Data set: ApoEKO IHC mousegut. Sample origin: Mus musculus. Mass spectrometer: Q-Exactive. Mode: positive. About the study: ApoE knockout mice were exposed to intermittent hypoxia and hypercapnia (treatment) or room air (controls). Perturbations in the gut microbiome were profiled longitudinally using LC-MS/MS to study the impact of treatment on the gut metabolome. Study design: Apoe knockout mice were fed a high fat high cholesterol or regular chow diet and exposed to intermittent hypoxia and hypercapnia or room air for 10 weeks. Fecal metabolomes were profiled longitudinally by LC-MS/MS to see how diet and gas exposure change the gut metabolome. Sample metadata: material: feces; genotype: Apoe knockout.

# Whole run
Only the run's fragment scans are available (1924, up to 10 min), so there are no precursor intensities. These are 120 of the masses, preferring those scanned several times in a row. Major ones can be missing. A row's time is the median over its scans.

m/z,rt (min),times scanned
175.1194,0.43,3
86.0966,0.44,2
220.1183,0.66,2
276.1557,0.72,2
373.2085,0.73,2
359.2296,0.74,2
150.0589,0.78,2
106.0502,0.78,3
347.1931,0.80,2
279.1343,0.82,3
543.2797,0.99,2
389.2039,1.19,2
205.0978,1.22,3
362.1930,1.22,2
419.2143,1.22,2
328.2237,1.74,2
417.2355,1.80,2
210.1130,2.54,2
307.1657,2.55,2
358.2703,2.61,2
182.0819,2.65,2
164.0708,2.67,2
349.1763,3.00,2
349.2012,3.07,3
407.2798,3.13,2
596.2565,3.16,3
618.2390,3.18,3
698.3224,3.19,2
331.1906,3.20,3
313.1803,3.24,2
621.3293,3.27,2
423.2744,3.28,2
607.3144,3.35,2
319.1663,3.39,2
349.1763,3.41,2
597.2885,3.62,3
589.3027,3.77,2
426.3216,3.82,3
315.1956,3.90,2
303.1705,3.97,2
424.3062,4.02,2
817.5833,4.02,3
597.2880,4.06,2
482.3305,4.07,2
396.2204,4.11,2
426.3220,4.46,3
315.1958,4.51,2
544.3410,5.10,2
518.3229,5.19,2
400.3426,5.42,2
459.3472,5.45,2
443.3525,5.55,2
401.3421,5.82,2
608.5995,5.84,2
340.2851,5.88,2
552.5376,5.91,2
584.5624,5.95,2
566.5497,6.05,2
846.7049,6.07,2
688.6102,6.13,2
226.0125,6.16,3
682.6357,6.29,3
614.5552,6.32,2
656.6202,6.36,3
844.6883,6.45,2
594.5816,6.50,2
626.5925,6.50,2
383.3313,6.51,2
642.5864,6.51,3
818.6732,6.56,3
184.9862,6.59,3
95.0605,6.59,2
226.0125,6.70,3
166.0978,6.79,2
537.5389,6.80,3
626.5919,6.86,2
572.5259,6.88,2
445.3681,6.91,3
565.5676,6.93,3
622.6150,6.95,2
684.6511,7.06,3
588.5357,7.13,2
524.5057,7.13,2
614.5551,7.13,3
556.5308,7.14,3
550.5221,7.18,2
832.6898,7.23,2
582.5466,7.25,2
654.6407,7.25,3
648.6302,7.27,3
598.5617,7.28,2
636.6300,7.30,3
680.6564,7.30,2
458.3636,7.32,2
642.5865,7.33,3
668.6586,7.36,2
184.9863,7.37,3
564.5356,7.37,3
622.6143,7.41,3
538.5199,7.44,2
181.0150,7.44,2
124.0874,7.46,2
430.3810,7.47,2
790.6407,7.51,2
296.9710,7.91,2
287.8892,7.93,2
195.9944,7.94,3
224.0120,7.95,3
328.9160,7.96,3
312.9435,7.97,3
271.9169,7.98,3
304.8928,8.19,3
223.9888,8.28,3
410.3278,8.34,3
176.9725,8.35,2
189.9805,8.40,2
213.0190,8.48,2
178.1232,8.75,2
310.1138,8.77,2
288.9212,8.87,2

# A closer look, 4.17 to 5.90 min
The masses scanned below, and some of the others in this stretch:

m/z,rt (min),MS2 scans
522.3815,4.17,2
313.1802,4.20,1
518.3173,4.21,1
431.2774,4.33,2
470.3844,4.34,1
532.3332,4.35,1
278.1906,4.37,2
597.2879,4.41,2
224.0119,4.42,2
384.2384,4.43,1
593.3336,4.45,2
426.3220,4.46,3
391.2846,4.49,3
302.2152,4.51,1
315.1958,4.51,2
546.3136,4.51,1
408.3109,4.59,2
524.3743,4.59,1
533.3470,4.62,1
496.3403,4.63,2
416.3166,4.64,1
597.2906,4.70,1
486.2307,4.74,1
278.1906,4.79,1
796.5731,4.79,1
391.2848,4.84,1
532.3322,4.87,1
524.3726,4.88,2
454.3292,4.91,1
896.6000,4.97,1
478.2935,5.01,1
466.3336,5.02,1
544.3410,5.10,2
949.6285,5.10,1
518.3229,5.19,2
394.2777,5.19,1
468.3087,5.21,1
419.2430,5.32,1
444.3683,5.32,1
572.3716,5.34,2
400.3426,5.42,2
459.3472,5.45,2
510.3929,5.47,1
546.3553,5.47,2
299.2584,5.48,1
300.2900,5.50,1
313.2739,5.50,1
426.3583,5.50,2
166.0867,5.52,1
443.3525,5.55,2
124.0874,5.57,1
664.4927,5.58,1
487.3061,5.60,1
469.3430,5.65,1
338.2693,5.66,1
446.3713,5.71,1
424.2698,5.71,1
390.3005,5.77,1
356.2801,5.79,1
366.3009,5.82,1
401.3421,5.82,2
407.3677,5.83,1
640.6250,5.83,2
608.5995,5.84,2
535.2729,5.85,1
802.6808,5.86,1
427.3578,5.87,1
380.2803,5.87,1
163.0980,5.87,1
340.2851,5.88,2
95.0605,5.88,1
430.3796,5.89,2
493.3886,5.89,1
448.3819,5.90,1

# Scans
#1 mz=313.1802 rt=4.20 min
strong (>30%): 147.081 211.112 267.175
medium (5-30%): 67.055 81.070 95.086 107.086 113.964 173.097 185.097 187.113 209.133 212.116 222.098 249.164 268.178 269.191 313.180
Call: The ion is C20H25O3+.
Peak formulas, by exact mass:
  313.180 precursor
  269.191 C19H25O+
  267.175 C19H23O+
  249.164 C19H21+
  211.112 C15H15O+
  209.133 C16H17+
  187.113 C13H15O+
  185.097 C13H13O+
  173.097 C12H13O+
  147.081 C10H11O+
  107.086 C8H11+
  95.086 C7H11+
  81.070 C6H9+
  67.055 C5H7+

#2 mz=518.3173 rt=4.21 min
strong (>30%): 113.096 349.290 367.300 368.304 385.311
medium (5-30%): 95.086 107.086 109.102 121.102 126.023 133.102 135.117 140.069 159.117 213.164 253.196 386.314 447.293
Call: The ion is C26H48NO7S+.
Peak formulas, by exact mass:
  253.196 C19H25+
  213.164 C16H21+
  159.117 C12H15+
  135.117 C10H15+
  133.102 C10H13+
  121.102 C9H13+
  113.096 C7H13O+
  109.102 C8H13+
  107.086 C8H11+
  95.086 C7H11+

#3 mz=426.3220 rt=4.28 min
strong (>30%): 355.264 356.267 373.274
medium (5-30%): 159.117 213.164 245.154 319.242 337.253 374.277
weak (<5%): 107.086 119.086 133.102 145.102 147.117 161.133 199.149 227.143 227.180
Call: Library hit: cholic acid; C24H40O5; [M+NH4]+; CC(CCC(=O)O)C1CCC2C3C(O)CC4CC(O)CCC4(C)C3CC(O)C12C. Class: Steroids and steroid derivatives.
Peak formulas, by exact mass:
  373.274 C24H37O3+
  355.264 C24H35O2+
  337.253 C24H33O+
  227.180 C17H23+
  227.143 C16H19O+
  213.164 C16H21+
  199.149 C15H19+
  161.133 C12H17+
  159.117 C12H15+
  147.117 C11H15+
  145.102 C11H13+
  133.102 C10H13+
  119.086 C9H11+
  107.086 C8H11+

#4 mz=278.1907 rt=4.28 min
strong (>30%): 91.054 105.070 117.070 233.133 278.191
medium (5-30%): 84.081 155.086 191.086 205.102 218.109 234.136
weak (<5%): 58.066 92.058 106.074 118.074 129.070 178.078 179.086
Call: Amitriptyline, C20H23N, [M+H]+, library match (level 2). SMILES N(C)(C)CCC=C1c2ccccc2CCc2ccccc21.
Peak formulas, by exact mass:
  278.191 precursor
  233.133 C18H17+
  218.109 C17H14+•
  205.102 C16H13+
  191.086 C15H11+
  179.086 C14H11+
  155.086 C12H11+
  129.070 C10H9+
  117.070 C9H9+
  105.070 C8H9+
  91.054 C7H7+ benzyl/tropylium
  84.081 C5H10N+
  58.066 C3H8N+ dimethyliminium

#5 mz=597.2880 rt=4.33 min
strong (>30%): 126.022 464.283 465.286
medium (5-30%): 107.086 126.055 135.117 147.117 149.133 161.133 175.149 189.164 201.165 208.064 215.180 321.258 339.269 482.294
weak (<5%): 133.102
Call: [M+NH4]+ of C26H45NO9S2: Taurochenodeoxycholic acid 3-sulfate, CC(CCC(=O)NCCS(=O)(=O)O)C1CCC2C3C(O)CC4CC(OS(=O)(=O)O)CCC4(C)C3CCC12C, or an isomer much like it. Likely class: Steroids and steroid derivatives.
Chance of each structure for C26H45NO9S2 [M+NH4]+:
  Taurochenodeoxycholic acid 3-sulfate, CC(CCC(=O)NCCS(=O)(=O)O)C1CCC2C3C(O)CC4CC(OS(=O)(=O)O)CCC4(C)C3CCC12C (38%)
  Taurochenodeoxycholic acid 7-sulfate, CC(CCC(=O)NCCS(=O)(=O)O)C1CCC2C3C(OS(=O)(=O)O)CC4CC(O)CCC4(C)C3CCC12C (12%)
  taurodeoxycholic acid 3-sulfate, CC(CCC(=O)NCCS(=O)(=O)O)C1CCC2C3CCC4CC(OS(=O)(=O)O)CCC4(C)C3CC(O)C12C (9%)
  none of these (41%)
Peak formulas, by exact mass:
  339.269 C24H35O+
  215.180 C16H23+
  208.064 C7H14NO4S+
  201.165 C15H21+
  189.164 C14H21+
  175.149 C13H19+
  161.133 C12H17+
  149.133 C11H17+
  147.117 C11H15+
  135.117 C10H15+
  133.102 C10H13+
  126.055 C6H8NO2+
  126.022 C2H8NO3S+
  107.086 C8H11+

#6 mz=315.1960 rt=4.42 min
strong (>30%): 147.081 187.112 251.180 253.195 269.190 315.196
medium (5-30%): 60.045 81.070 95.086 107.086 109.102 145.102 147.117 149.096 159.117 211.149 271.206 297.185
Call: The ion is C20H27O3+.
Chance of each structure for C20H26O3 [M+H]+:
  CC(C)c1ccc2c(c1)C(=O)CC1C(C)(C(=O)O)CCCC21C (43%)
  12-Oxograndiflorenic acid, C=C1CC23CCC4C(C)(C(=O)O)CCCC4(C)C2=CC(=O)C1C3 (16%)
  CC(C)c1ccc2c(c1)CC(=O)C1C(C)(C(=O)O)CCCC21C (3%)
  none of these (38%)
Peak formulas, by exact mass:
  315.196 precursor
  297.185 C20H25O2+
  271.206 C19H27O+
  269.190 C19H25O+
  253.195 C19H25+
  251.180 C19H23+
  211.149 C16H19+
  187.112 C13H15O+
  159.117 C12H15+
  149.096 C10H13O+
  147.117 C11H15+
  147.081 C10H11O+
  145.102 C11H13+
  109.102 C8H13+
  107.086 C8H11+
  95.086 C7H11+
  81.070 C6H9+

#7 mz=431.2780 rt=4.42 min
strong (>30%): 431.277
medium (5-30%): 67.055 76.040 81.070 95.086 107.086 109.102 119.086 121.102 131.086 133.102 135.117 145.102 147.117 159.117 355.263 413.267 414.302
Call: [M+Na]+ of C24H40O5: cholic acid, CC(CCC(=O)O)C1CCC2C3C(O)CC4CC(O)CCC4(C)C3CC(O)C12C, or an isomer much like it.
Chance of each structure for C24H40O5 [M+Na]+:
  cholic acid, CC(CCC(=O)O)C1CCC2C3C(O)CC4CC(O)CCC4(C)C3CC(O)C12C (30%)
  3alpha,11beta,12beta-Trihydroxy-5beta-cholan-24-oic Acid, CC(CCC(=O)O)C1CCC2C3CCC4CC(O)CCC4(C)C3C(O)C(O)C12C (12%)
  1,3,12-Trihydroxycholan-24-oic acid, CC(CCC(=O)O)C1CCC2C3CCC4CC(O)CC(O)C4(C)C3CC(O)C12C (7%)
  3alpha,12alpha,15alpha-Trihydroxy-5beta-cholan-24-oic Acid, CC(CCC(=O)O)C1CC(O)C2C3CCC4CC(O)CCC4(C)C3CC(O)C12C (7%)
  Cygnocholic acid, CC(CCC(=O)O)C1CC(O)C2C3C(O)CC4CC(O)CCC4(C)C3CCC12C (6%)
  none of these (38%)
Peak formulas, by exact mass:
  431.277 precursor
  413.267 C24H38NaO4+
  355.263 C24H35O2+
  159.117 C12H15+
  147.117 C11H15+
  145.102 C11H13+
  135.117 C10H15+
  133.102 C10H13+
  131.086 C10H11+
  121.102 C9H13+
  119.086 C9H11+
  109.102 C8H13+
  107.086 C8H11+
  95.086 C7H11+
  81.070 C6H9+
  67.055 C5H7+

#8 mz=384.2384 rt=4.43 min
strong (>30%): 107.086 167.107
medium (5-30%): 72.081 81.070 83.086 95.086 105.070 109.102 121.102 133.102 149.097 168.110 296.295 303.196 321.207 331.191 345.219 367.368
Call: C20H34NO6+; most likely C20H30O6 as [M+NH4]+. No structure assigned.
Peak formulas, by exact mass:
  331.191 C20H27O4+
  321.207 C19H29O4+
  303.196 C19H27O3+
  167.107 C10H15O2+
  149.097 C10H13O+
  133.102 C10H13+
  121.102 C9H13+
  109.102 C8H13+
  107.086 C8H11+
  105.070 C8H9+
  95.086 C7H11+
  83.086 C6H11+
  81.070 C6H9+

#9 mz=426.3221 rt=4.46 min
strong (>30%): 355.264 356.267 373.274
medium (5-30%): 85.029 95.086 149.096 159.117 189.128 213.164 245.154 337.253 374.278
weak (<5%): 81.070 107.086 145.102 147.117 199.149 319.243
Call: cholic acid, C24H40O5, [M+NH4]+, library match (level 2). SMILES C(=O)(O)CCC(C)C1CCC2C3C(O)CC4CC(O)CCC4(C)C3CC(O)C12C.
Peak formulas, by exact mass:
  373.274 C24H37O3+
  355.264 C24H35O2+
  337.253 C24H33O+
  213.164 C16H21+
  199.149 C15H19+
  159.117 C12H15+
  147.117 C11H15+
  145.102 C11H13+
  107.086 C8H11+
  95.086 C7H11+
  81.070 C6H9+

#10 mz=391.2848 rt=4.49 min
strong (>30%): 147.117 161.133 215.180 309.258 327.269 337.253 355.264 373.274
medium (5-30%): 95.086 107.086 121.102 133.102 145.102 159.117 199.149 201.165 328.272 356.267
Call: C24H38O4, seen as [M+H]+. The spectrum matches 12-Ketolithocholic acid, CC(CCC(=O)O)C1CCC2C3CCC4CC(O)CCC4(C)C3CC(=O)C12C (MSI level 2). Class: Steroids and steroid derivatives.
Peak formulas, by exact mass:
  373.274 C24H37O3+
  355.264 C24H35O2+
  337.253 C24H33O+
  327.269 C23H35O+
  309.258 C23H33+
  215.180 C16H23+
  201.165 C15H21+
  199.149 C15H19+
  161.133 C12H17+
  159.117 C12H15+
  147.117 C11H15+
  145.102 C11H13+
  133.102 C10H13+
  121.102 C9H13+
  107.086 C8H11+
  95.086 C7H11+

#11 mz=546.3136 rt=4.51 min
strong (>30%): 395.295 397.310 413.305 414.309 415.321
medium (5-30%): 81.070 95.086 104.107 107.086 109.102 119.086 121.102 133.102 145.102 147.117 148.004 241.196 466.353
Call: Best ion formula, uncertain: C24H44N5O9+. The call may need more than this one scan.

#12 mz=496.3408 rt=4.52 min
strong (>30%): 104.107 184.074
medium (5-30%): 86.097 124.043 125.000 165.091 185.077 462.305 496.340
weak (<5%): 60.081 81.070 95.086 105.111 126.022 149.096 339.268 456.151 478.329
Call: Lipid: LPC 16:0 (C24H50NO7P, [M+H]+).
Peak formulas, by exact mass:
  496.340 precursor
  184.074 C5H15NO4P+
  165.091 C10H13O2+
  149.096 C10H13O+
  125.000 C2H6O4P+
  104.107 C5H14NO+
  95.086 C7H11+
  86.097 C5H12N+
  81.070 C6H9+
  60.081 C3H10N+

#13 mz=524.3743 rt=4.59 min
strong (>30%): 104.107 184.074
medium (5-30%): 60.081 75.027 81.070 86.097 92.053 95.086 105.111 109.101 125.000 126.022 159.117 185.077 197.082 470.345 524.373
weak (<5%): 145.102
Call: Level 3: LPC 18:0 | C26H54NO7P | [M+H]+.
Peak formulas, by exact mass:
  524.373 precursor
  197.082 C10H13O4+
  184.074 C5H15NO4P+
  159.117 C12H15+
  145.102 C11H13+
  125.000 C2H6O4P+
  109.101 C8H13+
  104.107 C5H14NO+
  95.086 C7H11+
  86.097 C5H12N+
  81.070 C6H9+
  60.081 C3H10N+

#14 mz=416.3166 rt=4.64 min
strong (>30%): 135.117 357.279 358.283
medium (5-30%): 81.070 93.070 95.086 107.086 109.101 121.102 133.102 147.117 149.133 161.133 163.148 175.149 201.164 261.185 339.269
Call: The ion is C26H42NO3+. Likely class: Steroids and steroid derivatives.
Peak formulas, by exact mass:
  357.279 C24H37O2+
  339.269 C24H35O+
  261.185 C17H25O2+
  201.164 C15H21+
  175.149 C13H19+
  163.148 C12H19+
  161.133 C12H17+
  149.133 C11H17+
  147.117 C11H15+
  135.117 C10H15+
  133.102 C10H13+
  121.102 C9H13+
  109.101 C8H13+
  107.086 C8H11+
  95.086 C7H11+
  93.070 C7H9+
  81.070 C6H9+

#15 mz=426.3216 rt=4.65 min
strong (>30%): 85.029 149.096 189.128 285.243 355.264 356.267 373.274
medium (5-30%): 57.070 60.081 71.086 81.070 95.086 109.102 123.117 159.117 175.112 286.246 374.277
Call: Fragments are those of a acylcarnitine. Mass fits CAR 17:2;O, C24H43NO5, as [M+H]+.
Peak formulas, by exact mass:
  373.274 C24H37O3+
  355.264 C24H35O2+
  285.243 C17H33O3+
  189.128 C13H17O+
  175.112 C12H15O+
  159.117 C12H15+
  149.096 C10H13O+
  123.117 C9H15+
  109.102 C8H13+
  95.086 C7H11+
  85.029 C4H5O2+
  81.070 C6H9+
  71.086 C5H11+
  60.081 C3H10N+
  57.070 C4H9+

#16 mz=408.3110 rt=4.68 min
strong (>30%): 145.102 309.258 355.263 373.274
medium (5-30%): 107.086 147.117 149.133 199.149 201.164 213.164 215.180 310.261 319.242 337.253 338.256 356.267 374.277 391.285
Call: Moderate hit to 12-Ketolithocholic acid, C1C(=O)C2(C)C(C(C)CCC(=O)O)CCC2C2CCC3CC(O)CCC3(C)C12; C24H38O4 as [M+NH4]+. The formula is firmer than the structure.
Peak formulas, by exact mass:
  391.285 C24H39O4+
  373.274 C24H37O3+
  355.263 C24H35O2+
  337.253 C24H33O+
  309.258 C23H33+
  215.180 C16H23+
  213.164 C16H21+
  201.164 C15H21+
  199.149 C15H19+
  149.133 C11H17+
  147.117 C11H15+
  145.102 C11H13+
  107.086 C8H11+

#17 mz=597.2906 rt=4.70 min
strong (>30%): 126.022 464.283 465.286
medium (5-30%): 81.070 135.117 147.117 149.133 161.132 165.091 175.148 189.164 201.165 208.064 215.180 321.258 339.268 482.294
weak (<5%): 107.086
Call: [M+NH4]+ of C26H45NO9S2: Taurochenodeoxycholic acid 3-sulfate, CC(CCC(=O)NCCS(=O)(=O)O)C1CCC2C3C(O)CC4CC(OS(=O)(=O)O)CCC4(C)C3CCC12C, or an isomer much like it. Likely class: Steroids and steroid derivatives.
Chance of each structure for C26H45NO9S2 [M+NH4]+:
  Taurochenodeoxycholic acid 3-sulfate, CC(CCC(=O)NCCS(=O)(=O)O)C1CCC2C3C(O)CC4CC(OS(=O)(=O)O)CCC4(C)C3CCC12C (38%)
  Taurochenodeoxycholic acid 7-sulfate, CC(CCC(=O)NCCS(=O)(=O)O)C1CCC2C3C(OS(=O)(=O)O)CC4CC(O)CCC4(C)C3CCC12C (12%)
  taurodeoxycholic acid 3-sulfate, CC(CCC(=O)NCCS(=O)(=O)O)C1CCC2C3CCC4CC(OS(=O)(=O)O)CCC4(C)C3CC(O)C12C (9%)
  none of these (41%)
Peak formulas, by exact mass:
  339.268 C24H35O+
  215.180 C16H23+
  208.064 C7H14NO4S+
  201.165 C15H21+
  189.164 C14H21+
  175.148 C13H19+
  165.091 C10H13O2+
  161.132 C12H17+
  149.133 C11H17+
  147.117 C11H15+
  135.117 C10H15+
  126.022 C2H8NO3S+
  107.086 C8H11+
  81.070 C6H9+

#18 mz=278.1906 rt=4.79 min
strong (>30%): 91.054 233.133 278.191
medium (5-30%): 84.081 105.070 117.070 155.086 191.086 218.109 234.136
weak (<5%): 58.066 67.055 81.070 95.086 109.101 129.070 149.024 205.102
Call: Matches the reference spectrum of Amitriptyline. Formula C20H23N, ion [M+H]+, structure CN(C)CCC=C1c2ccccc2CCc2ccccc21. Class: Dibenzocycloheptenes.
Peak formulas, by exact mass:
  278.191 precursor
  233.133 C18H17+
  218.109 C17H14+•
  205.102 C16H13+
  191.086 C15H11+
  155.086 C12H11+
  129.070 C10H9+
  117.070 C9H9+
  105.070 C8H9+
  91.054 C7H7+ benzyl/tropylium
  84.081 C5H10N+
  58.066 C3H8N+ dimethyliminium

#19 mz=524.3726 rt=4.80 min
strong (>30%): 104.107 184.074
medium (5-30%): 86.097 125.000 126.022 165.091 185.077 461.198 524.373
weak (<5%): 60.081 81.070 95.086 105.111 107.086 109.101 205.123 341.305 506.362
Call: [M+H]+ of LPC 18:0, C26H54NO7P (rule-based lipid annotation).
Peak formulas, by exact mass:
  524.373 precursor
  184.074 C5H15NO4P+
  165.091 C10H13O2+
  125.000 C2H6O4P+
  104.107 C5H14NO+
  86.097 C5H12N+
  60.081 C3H10N+

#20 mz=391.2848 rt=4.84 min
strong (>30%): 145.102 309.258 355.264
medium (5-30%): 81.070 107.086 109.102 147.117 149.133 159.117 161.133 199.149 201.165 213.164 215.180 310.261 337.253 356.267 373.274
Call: Level 2: 12-Ketolithocholic acid | C24H38O4 | [M+H]+ | CC12CCC(O)CC1CCC1C2CC(=O)C2(C)C(C(C)CCC(=O)O)CCC12. Belongs to Lipids and lipid-like molecules > Steroids and steroid derivatives.
Peak formulas, by exact mass:
  373.274 C24H37O3+
  355.264 C24H35O2+
  337.253 C24H33O+
  309.258 C23H33+
  215.180 C16H23+
  213.164 C16H21+
  201.165 C15H21+
  199.149 C15H19+
  161.133 C12H17+
  159.117 C12H15+
  149.133 C11H17+
  147.117 C11H15+
  145.102 C11H13+
  109.102 C8H13+
  107.086 C8H11+
  81.070 C6H9+

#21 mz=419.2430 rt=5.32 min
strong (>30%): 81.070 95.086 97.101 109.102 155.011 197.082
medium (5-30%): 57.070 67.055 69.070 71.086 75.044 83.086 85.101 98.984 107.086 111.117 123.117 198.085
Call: Best ion formula, uncertain: C24H35O6+.
Peak formulas, by exact mass:
  197.082 C10H13O4+
  123.117 C9H15+
  111.117 C8H15+
  109.102 C8H13+
  107.086 C8H11+
  97.101 C7H13+
  95.086 C7H11+
  85.101 C6H13+
  83.086 C6H11+
  81.070 C6H9+
  75.044 C3H7O2+
  71.086 C5H11+
  69.070 C5H9+
  67.055 C5H7+
  57.070 C4H9+

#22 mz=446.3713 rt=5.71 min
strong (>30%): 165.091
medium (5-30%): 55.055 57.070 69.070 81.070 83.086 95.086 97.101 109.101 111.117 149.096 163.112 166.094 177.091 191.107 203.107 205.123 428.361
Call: C29H49O3+; most likely C29H48O3 as [M+H]+. No structure assigned. Likely class: Prenol lipids. What was isolated is the M+1 isotope of that ion.

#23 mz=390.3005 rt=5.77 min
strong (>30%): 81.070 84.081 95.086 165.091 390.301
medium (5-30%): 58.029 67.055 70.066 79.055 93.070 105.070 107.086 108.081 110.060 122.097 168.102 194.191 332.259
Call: The ion is C24H40NO3+.
Peak formulas, by exact mass:
  390.301 precursor
  332.259 C21H34NO2+
  194.191 C13H24N+
  168.102 C9H14NO2+
  165.091 C10H13O2+
  122.097 C8H12N+
  110.060 C6H8NO+
  108.081 C7H10N+
  107.086 C8H11+
  105.070 C8H9+
  95.086 C7H11+
  93.070 C7H9+
  84.081 C5H10N+
  81.070 C6H9+
  79.055 C6H7+
  70.066 C4H8N+
  67.055 C5H7+
  58.029 C2H4NO+

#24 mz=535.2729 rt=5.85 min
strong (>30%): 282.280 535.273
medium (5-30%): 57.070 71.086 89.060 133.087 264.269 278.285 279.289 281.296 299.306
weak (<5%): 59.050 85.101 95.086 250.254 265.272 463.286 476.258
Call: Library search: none. Formula: undetermined. Fragments with one fitting formula: 133.087 C6H13O3+, 95.086 C7H11+, 89.060 C4H9O2+, 85.101 C6H13+, 71.086 C5H11+, 59.050 C3H7O+, 57.070 C4H9+.

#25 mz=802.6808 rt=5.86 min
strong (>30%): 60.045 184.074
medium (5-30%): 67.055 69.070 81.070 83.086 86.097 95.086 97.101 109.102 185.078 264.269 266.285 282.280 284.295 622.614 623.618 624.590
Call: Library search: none. Formula: undetermined. Fragments with one fitting formula: 109.102 C8H13+, 97.101 C7H13+, 95.086 C7H11+, 86.097 C5H12N+, 83.086 C6H11+, 81.070 C6H9+, 69.070 C5H9+, 67.055 C5H7+, 60.045 C2H6NO+.

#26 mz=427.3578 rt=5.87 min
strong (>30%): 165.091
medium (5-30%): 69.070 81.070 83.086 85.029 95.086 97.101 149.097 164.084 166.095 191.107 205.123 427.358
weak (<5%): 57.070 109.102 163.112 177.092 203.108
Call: C29H47O2+; most likely C29H46O2 as [M+H]+. No structure assigned. Likely class: Prenol lipids.
Chance of each structure for C29H46O2 [M+H]+:
  CC(C)=CCCC(C)=CCCC(C)CCCC1(C)CCc2c(C)c(O)c(C)c(C)c2O1 (49%)
  none of these (51%)
Peak formulas, by exact mass:
  427.358 precursor
  205.123 C13H17O2+
  203.108 C13H15O2+
  191.107 C12H15O2+
  177.092 C11H13O2+
  165.091 C10H13O2+
  163.112 C11H15O+
  149.097 C10H13O+
  109.102 C8H13+
  97.101 C7H13+
  95.086 C7H11+
  85.029 C4H5O2+
  83.086 C6H11+
  81.070 C6H9+
  69.070 C5H9+
  57.070 C4H9+

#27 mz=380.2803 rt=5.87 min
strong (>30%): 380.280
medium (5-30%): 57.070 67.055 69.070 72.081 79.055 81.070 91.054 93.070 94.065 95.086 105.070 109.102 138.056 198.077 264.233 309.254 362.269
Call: The ion is C22H38NO4+.
Peak formulas, by exact mass:
  380.280 precursor
  362.269 C22H36NO3+
  264.233 C17H30NO+
  198.077 C9H12NO4+
  138.056 C7H8NO2+
  109.102 C8H13+
  105.070 C8H9+
  95.086 C7H11+
  94.065 C6H8N+
  93.070 C7H9+
  91.054 C7H7+
  81.070 C6H9+
  79.055 C6H7+
  72.081 C4H10N+
  69.070 C5H9+
  67.055 C5H7+
  57.070 C4H9+

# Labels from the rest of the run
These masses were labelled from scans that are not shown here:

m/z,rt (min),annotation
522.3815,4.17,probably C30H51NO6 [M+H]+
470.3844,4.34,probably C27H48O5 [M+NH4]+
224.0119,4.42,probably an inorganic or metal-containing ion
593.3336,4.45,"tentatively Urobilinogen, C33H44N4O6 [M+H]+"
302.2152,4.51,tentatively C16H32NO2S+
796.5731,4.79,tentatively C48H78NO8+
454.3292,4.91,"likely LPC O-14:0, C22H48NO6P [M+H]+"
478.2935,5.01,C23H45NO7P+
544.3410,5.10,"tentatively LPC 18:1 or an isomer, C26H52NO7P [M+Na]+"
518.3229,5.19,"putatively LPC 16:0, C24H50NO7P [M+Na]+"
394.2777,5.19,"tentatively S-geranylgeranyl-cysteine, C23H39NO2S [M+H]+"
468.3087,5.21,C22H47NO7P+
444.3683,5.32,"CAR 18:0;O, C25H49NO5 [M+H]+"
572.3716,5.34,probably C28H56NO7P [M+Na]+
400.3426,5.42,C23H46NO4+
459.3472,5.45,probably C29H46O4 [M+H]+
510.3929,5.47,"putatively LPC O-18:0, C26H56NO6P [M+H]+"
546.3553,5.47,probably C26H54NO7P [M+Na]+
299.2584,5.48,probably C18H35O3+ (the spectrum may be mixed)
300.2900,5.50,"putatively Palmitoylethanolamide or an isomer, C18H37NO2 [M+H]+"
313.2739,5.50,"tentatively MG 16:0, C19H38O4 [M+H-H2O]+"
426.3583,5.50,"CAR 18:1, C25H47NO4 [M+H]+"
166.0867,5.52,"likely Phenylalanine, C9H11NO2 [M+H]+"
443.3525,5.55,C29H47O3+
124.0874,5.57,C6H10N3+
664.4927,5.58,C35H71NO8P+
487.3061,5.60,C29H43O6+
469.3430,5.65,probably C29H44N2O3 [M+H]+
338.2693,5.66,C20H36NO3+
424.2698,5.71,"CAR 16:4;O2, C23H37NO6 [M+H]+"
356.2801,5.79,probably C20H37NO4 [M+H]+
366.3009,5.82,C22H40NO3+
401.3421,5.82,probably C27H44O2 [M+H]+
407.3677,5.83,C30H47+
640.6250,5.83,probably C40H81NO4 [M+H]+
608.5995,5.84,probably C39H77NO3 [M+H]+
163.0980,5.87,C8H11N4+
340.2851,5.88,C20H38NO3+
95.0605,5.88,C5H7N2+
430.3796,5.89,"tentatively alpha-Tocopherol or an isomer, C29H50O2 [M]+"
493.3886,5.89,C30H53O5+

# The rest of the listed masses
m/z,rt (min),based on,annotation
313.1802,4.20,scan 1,C20H25O3+
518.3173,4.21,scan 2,C26H48NO7S+
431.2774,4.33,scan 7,"cholic acid or an isomer, C24H40O5 [M+Na]+"
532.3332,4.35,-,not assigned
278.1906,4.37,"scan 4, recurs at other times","putatively Amitriptyline, C20H23N [M+H]+ (perhaps background, or a peak's tail)"
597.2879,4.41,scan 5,"Taurochenodeoxycholic acid 3-sulfate or an isomer, C26H45NO9S2 [M+NH4]+"
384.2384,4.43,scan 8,probably C20H30O6 [M+NH4]+
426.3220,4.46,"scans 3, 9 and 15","putatively cholic acid, C24H40O5 [M+NH4]+"
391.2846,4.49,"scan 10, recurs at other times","putatively 12-Ketolithocholic acid, C24H38O4 [M+H]+ (perhaps background, or a peak's tail)"
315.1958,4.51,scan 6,C20H27O3+
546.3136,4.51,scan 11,tentatively C24H44N5O9+
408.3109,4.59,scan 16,"tentatively 12-Ketolithocholic acid or an isomer, C24H38O4 [M+NH4]+"
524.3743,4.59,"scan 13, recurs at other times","LPC 18:0, C26H54NO7P [M+H]+ (perhaps background, or a peak's tail)"
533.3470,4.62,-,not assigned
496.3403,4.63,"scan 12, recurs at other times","LPC 16:0, C24H50NO7P [M+H]+ (perhaps background, or a peak's tail)"
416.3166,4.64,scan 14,C26H42NO3+
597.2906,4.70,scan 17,"Taurochenodeoxycholic acid 3-sulfate or an isomer, C26H45NO9S2 [M+NH4]+"
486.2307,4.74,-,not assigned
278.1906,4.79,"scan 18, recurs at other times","putatively Amitriptyline, C20H23N [M+H]+ (perhaps background, or a peak's tail)"
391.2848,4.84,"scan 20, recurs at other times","putatively 12-Ketolithocholic acid, C24H38O4 [M+H]+ (perhaps background, or a peak's tail)"
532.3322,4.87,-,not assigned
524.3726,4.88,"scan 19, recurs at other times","LPC 18:0, C26H54NO7P [M+H]+ (perhaps background, or a peak's tail)"
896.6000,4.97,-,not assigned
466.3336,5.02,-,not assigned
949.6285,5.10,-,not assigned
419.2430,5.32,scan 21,tentatively C24H35O6+
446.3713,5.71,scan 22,perhaps an isotope peak of C29H49O3+
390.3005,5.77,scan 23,C24H40NO3+
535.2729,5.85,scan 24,not assigned
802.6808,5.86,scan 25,not assigned
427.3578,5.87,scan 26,probably C29H46O2 [M+H]+
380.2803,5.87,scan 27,C22H38NO4+
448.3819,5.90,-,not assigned